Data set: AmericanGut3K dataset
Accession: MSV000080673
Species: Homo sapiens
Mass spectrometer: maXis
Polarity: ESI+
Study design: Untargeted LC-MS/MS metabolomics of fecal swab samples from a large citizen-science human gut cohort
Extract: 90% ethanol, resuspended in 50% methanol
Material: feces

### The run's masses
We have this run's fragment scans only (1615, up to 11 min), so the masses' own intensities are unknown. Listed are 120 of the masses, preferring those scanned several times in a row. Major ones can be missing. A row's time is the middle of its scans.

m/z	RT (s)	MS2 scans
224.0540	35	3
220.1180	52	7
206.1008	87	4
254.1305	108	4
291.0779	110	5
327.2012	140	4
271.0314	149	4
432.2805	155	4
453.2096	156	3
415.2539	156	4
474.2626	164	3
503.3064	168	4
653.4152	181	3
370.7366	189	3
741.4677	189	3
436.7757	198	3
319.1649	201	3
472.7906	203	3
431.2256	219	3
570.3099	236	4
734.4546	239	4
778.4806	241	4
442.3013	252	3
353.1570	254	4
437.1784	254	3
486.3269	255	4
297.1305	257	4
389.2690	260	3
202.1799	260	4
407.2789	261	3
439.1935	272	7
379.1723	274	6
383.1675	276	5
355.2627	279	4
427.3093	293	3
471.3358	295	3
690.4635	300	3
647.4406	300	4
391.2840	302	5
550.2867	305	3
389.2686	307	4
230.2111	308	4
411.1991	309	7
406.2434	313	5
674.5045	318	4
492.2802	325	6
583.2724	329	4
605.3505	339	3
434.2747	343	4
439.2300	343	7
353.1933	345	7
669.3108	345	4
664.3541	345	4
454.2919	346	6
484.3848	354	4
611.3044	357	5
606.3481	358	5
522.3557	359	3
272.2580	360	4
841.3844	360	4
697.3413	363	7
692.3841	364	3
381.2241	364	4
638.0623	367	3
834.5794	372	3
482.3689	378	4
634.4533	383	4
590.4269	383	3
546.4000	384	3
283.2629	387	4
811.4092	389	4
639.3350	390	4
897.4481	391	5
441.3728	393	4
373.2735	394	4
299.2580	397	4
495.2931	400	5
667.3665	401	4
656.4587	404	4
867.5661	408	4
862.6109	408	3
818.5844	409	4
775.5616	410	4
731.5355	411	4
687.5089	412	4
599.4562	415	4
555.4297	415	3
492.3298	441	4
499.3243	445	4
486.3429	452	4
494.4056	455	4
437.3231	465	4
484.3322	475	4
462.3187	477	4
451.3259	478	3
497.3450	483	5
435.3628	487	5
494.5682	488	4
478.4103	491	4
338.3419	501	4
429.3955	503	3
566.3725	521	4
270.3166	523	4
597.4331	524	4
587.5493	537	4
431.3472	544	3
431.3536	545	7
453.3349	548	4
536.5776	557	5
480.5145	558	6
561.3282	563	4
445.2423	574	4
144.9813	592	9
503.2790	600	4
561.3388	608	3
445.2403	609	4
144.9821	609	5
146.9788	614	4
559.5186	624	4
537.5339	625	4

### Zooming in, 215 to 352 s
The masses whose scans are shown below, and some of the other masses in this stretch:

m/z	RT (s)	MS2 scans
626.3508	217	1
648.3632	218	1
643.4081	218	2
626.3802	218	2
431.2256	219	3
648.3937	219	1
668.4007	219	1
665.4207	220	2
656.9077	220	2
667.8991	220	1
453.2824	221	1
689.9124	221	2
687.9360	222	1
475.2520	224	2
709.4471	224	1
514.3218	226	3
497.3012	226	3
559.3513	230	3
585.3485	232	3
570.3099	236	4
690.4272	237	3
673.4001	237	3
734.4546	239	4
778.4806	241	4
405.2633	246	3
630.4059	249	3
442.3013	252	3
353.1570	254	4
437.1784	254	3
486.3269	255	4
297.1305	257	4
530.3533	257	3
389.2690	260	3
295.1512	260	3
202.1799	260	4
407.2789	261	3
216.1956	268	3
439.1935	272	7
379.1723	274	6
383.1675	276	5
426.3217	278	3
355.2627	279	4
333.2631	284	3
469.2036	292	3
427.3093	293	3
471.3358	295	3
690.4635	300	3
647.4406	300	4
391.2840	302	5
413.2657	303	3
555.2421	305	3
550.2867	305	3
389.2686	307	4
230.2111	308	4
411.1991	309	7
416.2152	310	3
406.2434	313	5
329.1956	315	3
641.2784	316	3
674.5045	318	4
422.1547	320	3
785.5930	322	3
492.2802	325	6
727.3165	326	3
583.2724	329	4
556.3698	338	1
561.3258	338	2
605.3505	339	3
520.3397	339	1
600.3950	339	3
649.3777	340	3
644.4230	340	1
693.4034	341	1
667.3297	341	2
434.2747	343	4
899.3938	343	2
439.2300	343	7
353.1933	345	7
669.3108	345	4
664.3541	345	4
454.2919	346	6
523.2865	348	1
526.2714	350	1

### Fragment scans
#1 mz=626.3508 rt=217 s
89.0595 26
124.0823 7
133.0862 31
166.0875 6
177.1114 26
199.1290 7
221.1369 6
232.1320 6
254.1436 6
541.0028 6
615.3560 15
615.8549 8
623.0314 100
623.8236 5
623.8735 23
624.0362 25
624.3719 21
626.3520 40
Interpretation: Best ion formula, uncertain: C30H53NNaO11+. Another ion of the same compound would help confirm this. Some main peaks are unassigned, so the spectrum may be mixed.

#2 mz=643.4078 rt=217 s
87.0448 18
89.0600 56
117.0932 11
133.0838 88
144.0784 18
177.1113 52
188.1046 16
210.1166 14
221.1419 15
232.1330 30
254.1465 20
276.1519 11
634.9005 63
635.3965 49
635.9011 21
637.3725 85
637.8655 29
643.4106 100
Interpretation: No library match. Formula: undetermined. Small ions: 89.0600 C4H9O2+, 87.0448 C4H7O2+. Possible markers: 89.0600 (polyethylene glycol unit).

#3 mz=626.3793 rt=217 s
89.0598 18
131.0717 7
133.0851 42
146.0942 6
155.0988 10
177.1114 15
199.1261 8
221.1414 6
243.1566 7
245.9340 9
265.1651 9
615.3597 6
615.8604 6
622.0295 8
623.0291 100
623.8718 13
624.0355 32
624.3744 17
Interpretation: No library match. Formula: undetermined. Small ions: 89.0598 C4H9O2+. Possible markers: 89.0598 (polyethylene glycol unit).

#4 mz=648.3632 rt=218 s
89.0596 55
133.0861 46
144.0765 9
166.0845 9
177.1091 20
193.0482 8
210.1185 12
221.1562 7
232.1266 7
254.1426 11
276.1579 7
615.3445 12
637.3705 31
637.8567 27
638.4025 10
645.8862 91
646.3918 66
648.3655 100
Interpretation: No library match. Formula: undetermined. Small ions: 133.0861 C6H13O3+, 89.0596 C4H9O2+. Possible markers: 133.0861 (polyethylene glycol unit), 89.0596 (polyethylene glycol unit).

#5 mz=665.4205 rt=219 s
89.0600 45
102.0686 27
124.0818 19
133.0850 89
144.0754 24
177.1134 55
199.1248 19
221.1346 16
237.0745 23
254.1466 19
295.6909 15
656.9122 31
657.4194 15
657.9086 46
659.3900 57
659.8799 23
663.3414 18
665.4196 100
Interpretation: Best ion formula, uncertain: C32H66KO11+. A better scan would help confirm this.

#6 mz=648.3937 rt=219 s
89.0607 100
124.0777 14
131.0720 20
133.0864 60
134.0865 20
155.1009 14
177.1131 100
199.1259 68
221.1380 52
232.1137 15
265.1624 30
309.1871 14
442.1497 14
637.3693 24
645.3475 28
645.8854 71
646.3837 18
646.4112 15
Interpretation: Best ion formula, uncertain: C32H58NO12+. A better scan would help confirm this.

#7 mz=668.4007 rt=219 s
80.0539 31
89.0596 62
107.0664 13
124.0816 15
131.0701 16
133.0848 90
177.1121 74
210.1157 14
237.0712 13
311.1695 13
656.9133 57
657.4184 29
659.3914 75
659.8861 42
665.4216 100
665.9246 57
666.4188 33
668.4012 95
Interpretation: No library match. Formula: undetermined. Small ions: 89.0596 C4H9O2+. Possible markers: 89.0596 (polyethylene glycol unit).

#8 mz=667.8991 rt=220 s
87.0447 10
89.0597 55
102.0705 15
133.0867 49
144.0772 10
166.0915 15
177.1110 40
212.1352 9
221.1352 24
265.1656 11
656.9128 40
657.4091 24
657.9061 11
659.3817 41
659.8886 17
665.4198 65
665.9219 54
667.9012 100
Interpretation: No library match. Formula: undetermined. Small ions: 89.0597 C4H9O2+, 87.0447 C4H7O2+. Possible markers: 89.0597 (polyethylene glycol unit).

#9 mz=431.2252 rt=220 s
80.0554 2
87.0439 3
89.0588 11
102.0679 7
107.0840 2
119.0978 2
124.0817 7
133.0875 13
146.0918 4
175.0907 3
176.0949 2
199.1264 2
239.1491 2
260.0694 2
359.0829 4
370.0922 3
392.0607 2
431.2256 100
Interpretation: Best ion formula, uncertain: C19H36NaO9+. Another ion of the same compound would help confirm this.

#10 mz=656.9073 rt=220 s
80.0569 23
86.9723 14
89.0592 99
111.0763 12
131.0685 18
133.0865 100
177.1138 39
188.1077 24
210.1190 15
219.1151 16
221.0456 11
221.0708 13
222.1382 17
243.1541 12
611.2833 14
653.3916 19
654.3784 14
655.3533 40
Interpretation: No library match. Formula: undetermined. Small ions: 133.0865 C6H13O3+, 89.0592 C4H9O2+. Possible markers: 133.0865 (polyethylene glycol unit), 89.0592 (polyethylene glycol unit).

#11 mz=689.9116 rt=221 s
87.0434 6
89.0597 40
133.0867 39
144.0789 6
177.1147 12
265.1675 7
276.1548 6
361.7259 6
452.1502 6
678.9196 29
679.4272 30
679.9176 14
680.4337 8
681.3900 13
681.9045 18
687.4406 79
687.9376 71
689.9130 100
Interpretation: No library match. Formula: undetermined. Small ions: 89.0597 C4H9O2+, 87.0434 C4H7O2+. Possible markers: 89.0597 (polyethylene glycol unit).

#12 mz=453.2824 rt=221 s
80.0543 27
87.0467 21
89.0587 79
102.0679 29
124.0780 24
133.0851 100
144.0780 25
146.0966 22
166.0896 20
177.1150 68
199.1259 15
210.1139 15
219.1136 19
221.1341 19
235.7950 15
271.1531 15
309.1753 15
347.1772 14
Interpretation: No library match. Formula: undetermined. Small ions: 146.0966 C10H12N+, 89.0587 C4H9O2+. Possible markers: 89.0587 (polyethylene glycol unit).

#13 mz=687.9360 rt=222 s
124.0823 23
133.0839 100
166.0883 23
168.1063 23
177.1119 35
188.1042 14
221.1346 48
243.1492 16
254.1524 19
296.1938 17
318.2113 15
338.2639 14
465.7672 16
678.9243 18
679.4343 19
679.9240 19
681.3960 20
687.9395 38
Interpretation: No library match. Formula: undetermined.

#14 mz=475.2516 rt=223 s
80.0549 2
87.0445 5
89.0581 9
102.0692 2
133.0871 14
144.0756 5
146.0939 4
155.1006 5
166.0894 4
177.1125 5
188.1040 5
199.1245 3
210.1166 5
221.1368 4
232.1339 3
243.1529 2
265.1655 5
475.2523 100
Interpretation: Best ion formula, uncertain: C21H40NaO10+. Another ion of the same compound would help confirm this.

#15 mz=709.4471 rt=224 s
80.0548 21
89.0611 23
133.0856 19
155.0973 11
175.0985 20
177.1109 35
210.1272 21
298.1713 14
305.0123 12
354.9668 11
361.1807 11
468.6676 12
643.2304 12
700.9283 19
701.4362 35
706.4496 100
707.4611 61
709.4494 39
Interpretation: Best ion formula, uncertain: C34H65N2O13+. Another ion of the same compound would help confirm this. Some main peaks are unassigned, so the spectrum may be mixed.

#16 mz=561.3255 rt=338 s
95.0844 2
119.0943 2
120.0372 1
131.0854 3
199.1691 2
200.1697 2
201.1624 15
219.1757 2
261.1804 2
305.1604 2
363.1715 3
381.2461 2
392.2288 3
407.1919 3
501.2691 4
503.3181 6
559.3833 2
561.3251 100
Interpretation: Tentatively CCCCCCCCCC(=O)OCCOCCOCCOCCOCCOCCOCCOCC(=O)O (C26H50O11, [M+Na]+). A better scan would help confirm this. (p = 0.69).
Peak assignments: 95.0844 C7H11+; 131.0854 C10H11+; 199.1691 C12H23O2+; 201.1624 C15H21+; 261.1804 C15H26NaO2+; 305.1604 C14H25O7+; 381.2461 C18H37O8+ (loss of C8H13NaO3); 407.1919 C18H31O10+; 501.2691 C23H42NaO10+ (loss of C3H8O); 561.3251 C26H50NaO11+ precursor
Possible structures for C26H50O11 [M+Na]+ (probability): CCCCCCCCCC(=O)OCCOCCOCCOCCOCCOCCOCCOCC(=O)O (69%); other (31%)

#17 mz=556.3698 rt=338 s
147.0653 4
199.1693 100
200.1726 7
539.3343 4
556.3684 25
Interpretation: Appears at about the same time as scan 16, and the two masses fit one molecule, C26H50O11, as [M+Na]+ there and [M+NH4]+ here. [M+NH4]+ of C26H50O11, probably CCCCCCCCCC(=O)OCCOCCOCCOCCOCCOCCOCCOCC(=O)O. (p = 0.73). Class: Carboxylic acids and derivatives. A better scan would help confirm this.
Peak assignments: 199.1693 C12H23O2+ (*CCOC(=O)CCCCCCCCC); 556.3684 C26H54NO11+ precursor
Possible structures for C26H50O11 [M+NH4]+ (probability): CCCCCCCCCC(=O)OCCOCCOCCOCCOCCOCCOCCOCC(=O)O (73%); other (27%)

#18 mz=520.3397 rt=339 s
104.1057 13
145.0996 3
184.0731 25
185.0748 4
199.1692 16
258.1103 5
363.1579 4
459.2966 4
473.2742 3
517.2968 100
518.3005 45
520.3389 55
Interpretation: Ion formula C26H51NO7P+; adduct and structure open. A better scan would help confirm this. Some main peaks are unassigned, so the spectrum may be mixed.

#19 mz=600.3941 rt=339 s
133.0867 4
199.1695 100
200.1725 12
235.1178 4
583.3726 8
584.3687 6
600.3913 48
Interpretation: Best ion formula, uncertain: C28H58NO12+. A better scan would help confirm this. (p = 0.78).
Peak assignments: 199.1695 C12H23O2+; 600.3913 C28H58NO12+ precursor

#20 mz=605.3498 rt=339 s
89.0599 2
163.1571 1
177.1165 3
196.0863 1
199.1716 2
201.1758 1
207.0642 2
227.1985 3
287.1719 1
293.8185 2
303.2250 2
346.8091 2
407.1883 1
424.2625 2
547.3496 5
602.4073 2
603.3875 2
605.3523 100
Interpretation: Ion formula C28H54NaO12+; adduct and structure open. A better scan would help confirm this.

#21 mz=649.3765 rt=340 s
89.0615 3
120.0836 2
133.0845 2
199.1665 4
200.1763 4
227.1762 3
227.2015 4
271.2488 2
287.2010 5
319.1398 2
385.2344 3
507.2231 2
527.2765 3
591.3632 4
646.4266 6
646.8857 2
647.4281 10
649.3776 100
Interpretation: Best ion formula, uncertain: C30H58NaO13+. A better scan would help confirm this.

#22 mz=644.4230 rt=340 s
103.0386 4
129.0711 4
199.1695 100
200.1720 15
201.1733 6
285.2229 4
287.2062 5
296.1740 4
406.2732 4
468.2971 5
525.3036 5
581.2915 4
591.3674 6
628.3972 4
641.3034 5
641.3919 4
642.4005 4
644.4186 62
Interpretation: Best ion formula, uncertain: C30H62NO13+. A better scan would help confirm this. (p = 0.82).
Peak assignments: 103.0386 C4H7O3+; 199.1695 C12H23O2+; 644.4186 C30H62NO13+ precursor

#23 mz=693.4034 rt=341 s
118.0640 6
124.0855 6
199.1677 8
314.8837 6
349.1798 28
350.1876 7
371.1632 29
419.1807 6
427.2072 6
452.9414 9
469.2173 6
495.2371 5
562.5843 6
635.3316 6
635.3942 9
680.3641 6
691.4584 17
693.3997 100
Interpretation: Best ion formula, uncertain: C32H62NaO14+. Another ion of the same compound would help confirm this.

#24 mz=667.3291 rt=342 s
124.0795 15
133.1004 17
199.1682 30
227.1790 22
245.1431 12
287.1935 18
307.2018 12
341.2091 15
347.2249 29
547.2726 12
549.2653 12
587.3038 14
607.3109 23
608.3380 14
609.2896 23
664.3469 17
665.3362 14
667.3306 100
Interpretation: Best ion formula, uncertain: C32H52NaO13+. A better scan would help confirm this.

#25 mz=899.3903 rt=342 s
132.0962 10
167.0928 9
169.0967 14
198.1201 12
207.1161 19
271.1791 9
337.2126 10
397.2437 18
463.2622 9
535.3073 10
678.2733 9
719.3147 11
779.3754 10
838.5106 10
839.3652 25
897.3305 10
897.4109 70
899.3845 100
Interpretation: Best ion formula, uncertain: C41H64NaO20+. A better scan would help confirm this.

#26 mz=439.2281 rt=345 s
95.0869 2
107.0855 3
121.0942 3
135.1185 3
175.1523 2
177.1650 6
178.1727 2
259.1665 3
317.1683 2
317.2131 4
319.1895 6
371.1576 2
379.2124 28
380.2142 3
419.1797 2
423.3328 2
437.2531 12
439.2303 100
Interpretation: Ion formula C21H36NaO8+; adduct and structure open. A better scan would help confirm this. (p = 0.93).
Peak assignments: 107.0855 C8H11+; 259.1665 C15H24NaO2+ (loss of C6H12O6); 319.1895 C19H27O4+; 379.2124 C21H31O6+; 439.2303 C21H36NaO8+ precursor

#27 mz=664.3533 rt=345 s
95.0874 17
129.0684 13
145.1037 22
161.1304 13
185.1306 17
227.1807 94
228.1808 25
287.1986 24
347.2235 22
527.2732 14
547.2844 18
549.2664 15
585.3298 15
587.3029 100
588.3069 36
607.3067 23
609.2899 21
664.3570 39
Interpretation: Best ion formula, uncertain: C31H54NO14+. Another ion of the same compound would help confirm this.

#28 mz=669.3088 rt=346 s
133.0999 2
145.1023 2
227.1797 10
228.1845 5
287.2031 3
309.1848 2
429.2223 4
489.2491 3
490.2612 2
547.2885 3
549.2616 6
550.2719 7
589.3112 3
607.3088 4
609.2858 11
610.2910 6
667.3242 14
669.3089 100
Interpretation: Best ion formula, uncertain: C31H50NaO14+. (p = 0.71).
Peak assignments: 133.0999 C10H13+; 227.1797 C17H23+; 309.1848 C21H25O2+; 429.2223 C23H34NaO6+; 550.2719 C27H43NaO10+•; 607.3088 C30H48NaO11+ (loss of CH2O3); 609.2858 C29H46NaO12+ (loss of C2H4O2); 610.2910 C29H47NaO12+•; 669.3089 C31H50NaO14+ precursor

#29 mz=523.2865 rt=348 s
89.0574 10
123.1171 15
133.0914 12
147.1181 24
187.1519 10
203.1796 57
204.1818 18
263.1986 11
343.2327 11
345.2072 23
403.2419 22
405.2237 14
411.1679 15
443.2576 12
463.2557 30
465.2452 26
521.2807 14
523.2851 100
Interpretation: Best ion formula, uncertain: C26H44NaO9+. A better scan would help confirm this.

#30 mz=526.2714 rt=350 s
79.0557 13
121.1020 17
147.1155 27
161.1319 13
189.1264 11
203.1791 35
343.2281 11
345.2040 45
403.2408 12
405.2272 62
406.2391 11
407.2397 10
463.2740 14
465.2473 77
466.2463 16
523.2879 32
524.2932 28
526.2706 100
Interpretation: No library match. Formula: undetermined. Small ions: 161.1319 C12H17+.

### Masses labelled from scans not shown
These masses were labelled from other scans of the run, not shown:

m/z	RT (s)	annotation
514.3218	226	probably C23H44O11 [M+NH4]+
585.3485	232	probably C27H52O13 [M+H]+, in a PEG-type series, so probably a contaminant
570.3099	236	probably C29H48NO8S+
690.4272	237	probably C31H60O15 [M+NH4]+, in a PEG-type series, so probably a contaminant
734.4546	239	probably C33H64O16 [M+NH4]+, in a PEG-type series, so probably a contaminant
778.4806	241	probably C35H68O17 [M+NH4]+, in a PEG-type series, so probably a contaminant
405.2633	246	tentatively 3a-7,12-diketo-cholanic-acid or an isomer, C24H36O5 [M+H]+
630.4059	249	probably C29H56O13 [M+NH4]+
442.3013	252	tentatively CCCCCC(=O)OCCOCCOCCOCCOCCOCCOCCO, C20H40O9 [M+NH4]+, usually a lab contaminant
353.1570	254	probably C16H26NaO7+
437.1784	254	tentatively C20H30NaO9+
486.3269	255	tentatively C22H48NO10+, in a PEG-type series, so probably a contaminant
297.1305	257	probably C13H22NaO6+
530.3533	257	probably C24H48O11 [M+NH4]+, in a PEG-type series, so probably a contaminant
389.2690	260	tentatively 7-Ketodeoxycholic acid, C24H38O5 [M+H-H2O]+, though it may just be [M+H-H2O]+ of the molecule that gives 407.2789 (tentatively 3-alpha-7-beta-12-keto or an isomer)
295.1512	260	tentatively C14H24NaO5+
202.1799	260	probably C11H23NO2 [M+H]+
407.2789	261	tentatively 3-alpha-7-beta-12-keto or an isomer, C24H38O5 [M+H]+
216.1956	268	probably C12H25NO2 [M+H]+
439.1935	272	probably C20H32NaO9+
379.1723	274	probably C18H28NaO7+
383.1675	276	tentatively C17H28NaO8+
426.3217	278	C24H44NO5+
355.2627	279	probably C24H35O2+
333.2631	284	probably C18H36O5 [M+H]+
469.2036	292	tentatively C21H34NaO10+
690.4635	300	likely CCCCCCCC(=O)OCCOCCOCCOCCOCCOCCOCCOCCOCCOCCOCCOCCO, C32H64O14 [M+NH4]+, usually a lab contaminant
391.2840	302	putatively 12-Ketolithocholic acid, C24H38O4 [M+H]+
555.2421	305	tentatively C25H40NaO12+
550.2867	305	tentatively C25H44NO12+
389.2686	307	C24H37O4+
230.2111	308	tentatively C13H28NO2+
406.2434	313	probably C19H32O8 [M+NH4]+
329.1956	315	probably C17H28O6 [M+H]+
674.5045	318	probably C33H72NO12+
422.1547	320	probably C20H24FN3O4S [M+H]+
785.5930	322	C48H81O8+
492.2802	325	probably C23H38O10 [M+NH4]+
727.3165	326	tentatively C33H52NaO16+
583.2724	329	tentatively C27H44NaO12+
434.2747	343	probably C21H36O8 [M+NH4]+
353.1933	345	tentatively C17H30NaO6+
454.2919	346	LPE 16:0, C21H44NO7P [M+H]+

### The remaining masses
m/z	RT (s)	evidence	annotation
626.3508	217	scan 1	tentatively C30H53NNaO11+ (the spectrum may be mixed)
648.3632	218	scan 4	not assigned
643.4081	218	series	likely an ethoxylated polymer, in a series 44.026 Da apart in neutral mass
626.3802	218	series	likely an ethoxylated polymer, in a series 44.026 Da apart in neutral mass
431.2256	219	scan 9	tentatively C19H36NaO9+
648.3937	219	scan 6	tentatively C32H58NO12+, in a PEG-type series, so probably a contaminant
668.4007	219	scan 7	not assigned
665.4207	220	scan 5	tentatively C32H66KO11+
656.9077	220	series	likely an ethoxylated polymer, in a series 44.026 Da apart in neutral mass
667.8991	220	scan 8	not assigned
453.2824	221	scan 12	not assigned
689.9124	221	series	likely an ethoxylated polymer, in a series 44.026 Da apart in neutral mass
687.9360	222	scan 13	not assigned
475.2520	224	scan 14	tentatively C21H40NaO10+
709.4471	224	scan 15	tentatively C34H65N2O13+ (the spectrum may be mixed)
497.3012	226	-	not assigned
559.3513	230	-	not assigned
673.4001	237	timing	probably [M+H]+ of the molecule that gives 690.4272 (C31H60O15), in a PEG-type series, so probably a contaminant
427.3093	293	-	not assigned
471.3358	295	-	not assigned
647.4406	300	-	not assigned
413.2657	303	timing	probably [M+Na]+ of the molecule that gives 391.2840 (putatively 12-Ketolithocholic acid)
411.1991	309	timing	probably [M+Na]+ of the molecule that gives 406.2434 (C19H32O8)
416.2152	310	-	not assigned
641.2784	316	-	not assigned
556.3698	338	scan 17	likely CCCCCCCCCC(=O)OCCOCCOCCOCCOCCOCCOCCOCC(=O)O, C26H50O11 [M+NH4]+, usually a lab contaminant
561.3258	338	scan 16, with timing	probably [M+Na]+ of the molecule that gives 556.3698 (likely CCCCCCCCCC(=O)OCCOCCOCCOCCOCCOCCOCCOCC(=O)O), usually a lab contaminant
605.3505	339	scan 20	probably C28H54NaO12+, in a PEG-type series, so probably a contaminant
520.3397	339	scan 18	probably C26H51NO7P+ (the spectrum may be mixed)
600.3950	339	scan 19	tentatively C28H58NO12+
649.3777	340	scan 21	tentatively C30H58NaO13+, in a PEG-type series, so probably a contaminant
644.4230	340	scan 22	tentatively C30H62NO13+
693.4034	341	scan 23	tentatively C32H62NaO14+, in a PEG-type series, so probably a contaminant
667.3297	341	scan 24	tentatively C32H52NaO13+
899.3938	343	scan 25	tentatively C41H64NaO20+
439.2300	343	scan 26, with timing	probably [M+Na]+ of the molecule that gives 434.2747 (C21H36O8)
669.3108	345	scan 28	tentatively C31H50NaO14+
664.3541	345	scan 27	tentatively C31H54NO14+
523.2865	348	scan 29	tentatively C26H44NaO9+
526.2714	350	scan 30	not assigned

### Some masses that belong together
- At 237 s, 2 masses probably come from one molecule, C31H60O15, in a PEG-type series, so probably a contaminant: 690.4272 [M+NH4]+ and 673.4001 [M+H]+.
- At 302 s, 2 masses probably come from one molecule, putatively 12-Ketolithocholic acid (C24H38O4): 391.2840 [M+H]+ and 413.2657 [M+Na]+.
- At 313 s, 2 masses probably come from one molecule, C19H32O8: 406.2434 [M+NH4]+ and 411.1991 [M+Na]+.
- At 338 s, 2 masses probably come from one molecule, likely CCCCCCCCCC(=O)OCCOCCOCCOCCOCCOCCOCCOCC(=O)O (C26H50O11), usually a lab contaminant: 556.3698 [M+NH4]+ and 561.3258 [M+Na]+.
- At 343 s, 2 masses probably come from one molecule, C21H36O8: 434.2747 [M+NH4]+ and 439.2300 [M+Na]+.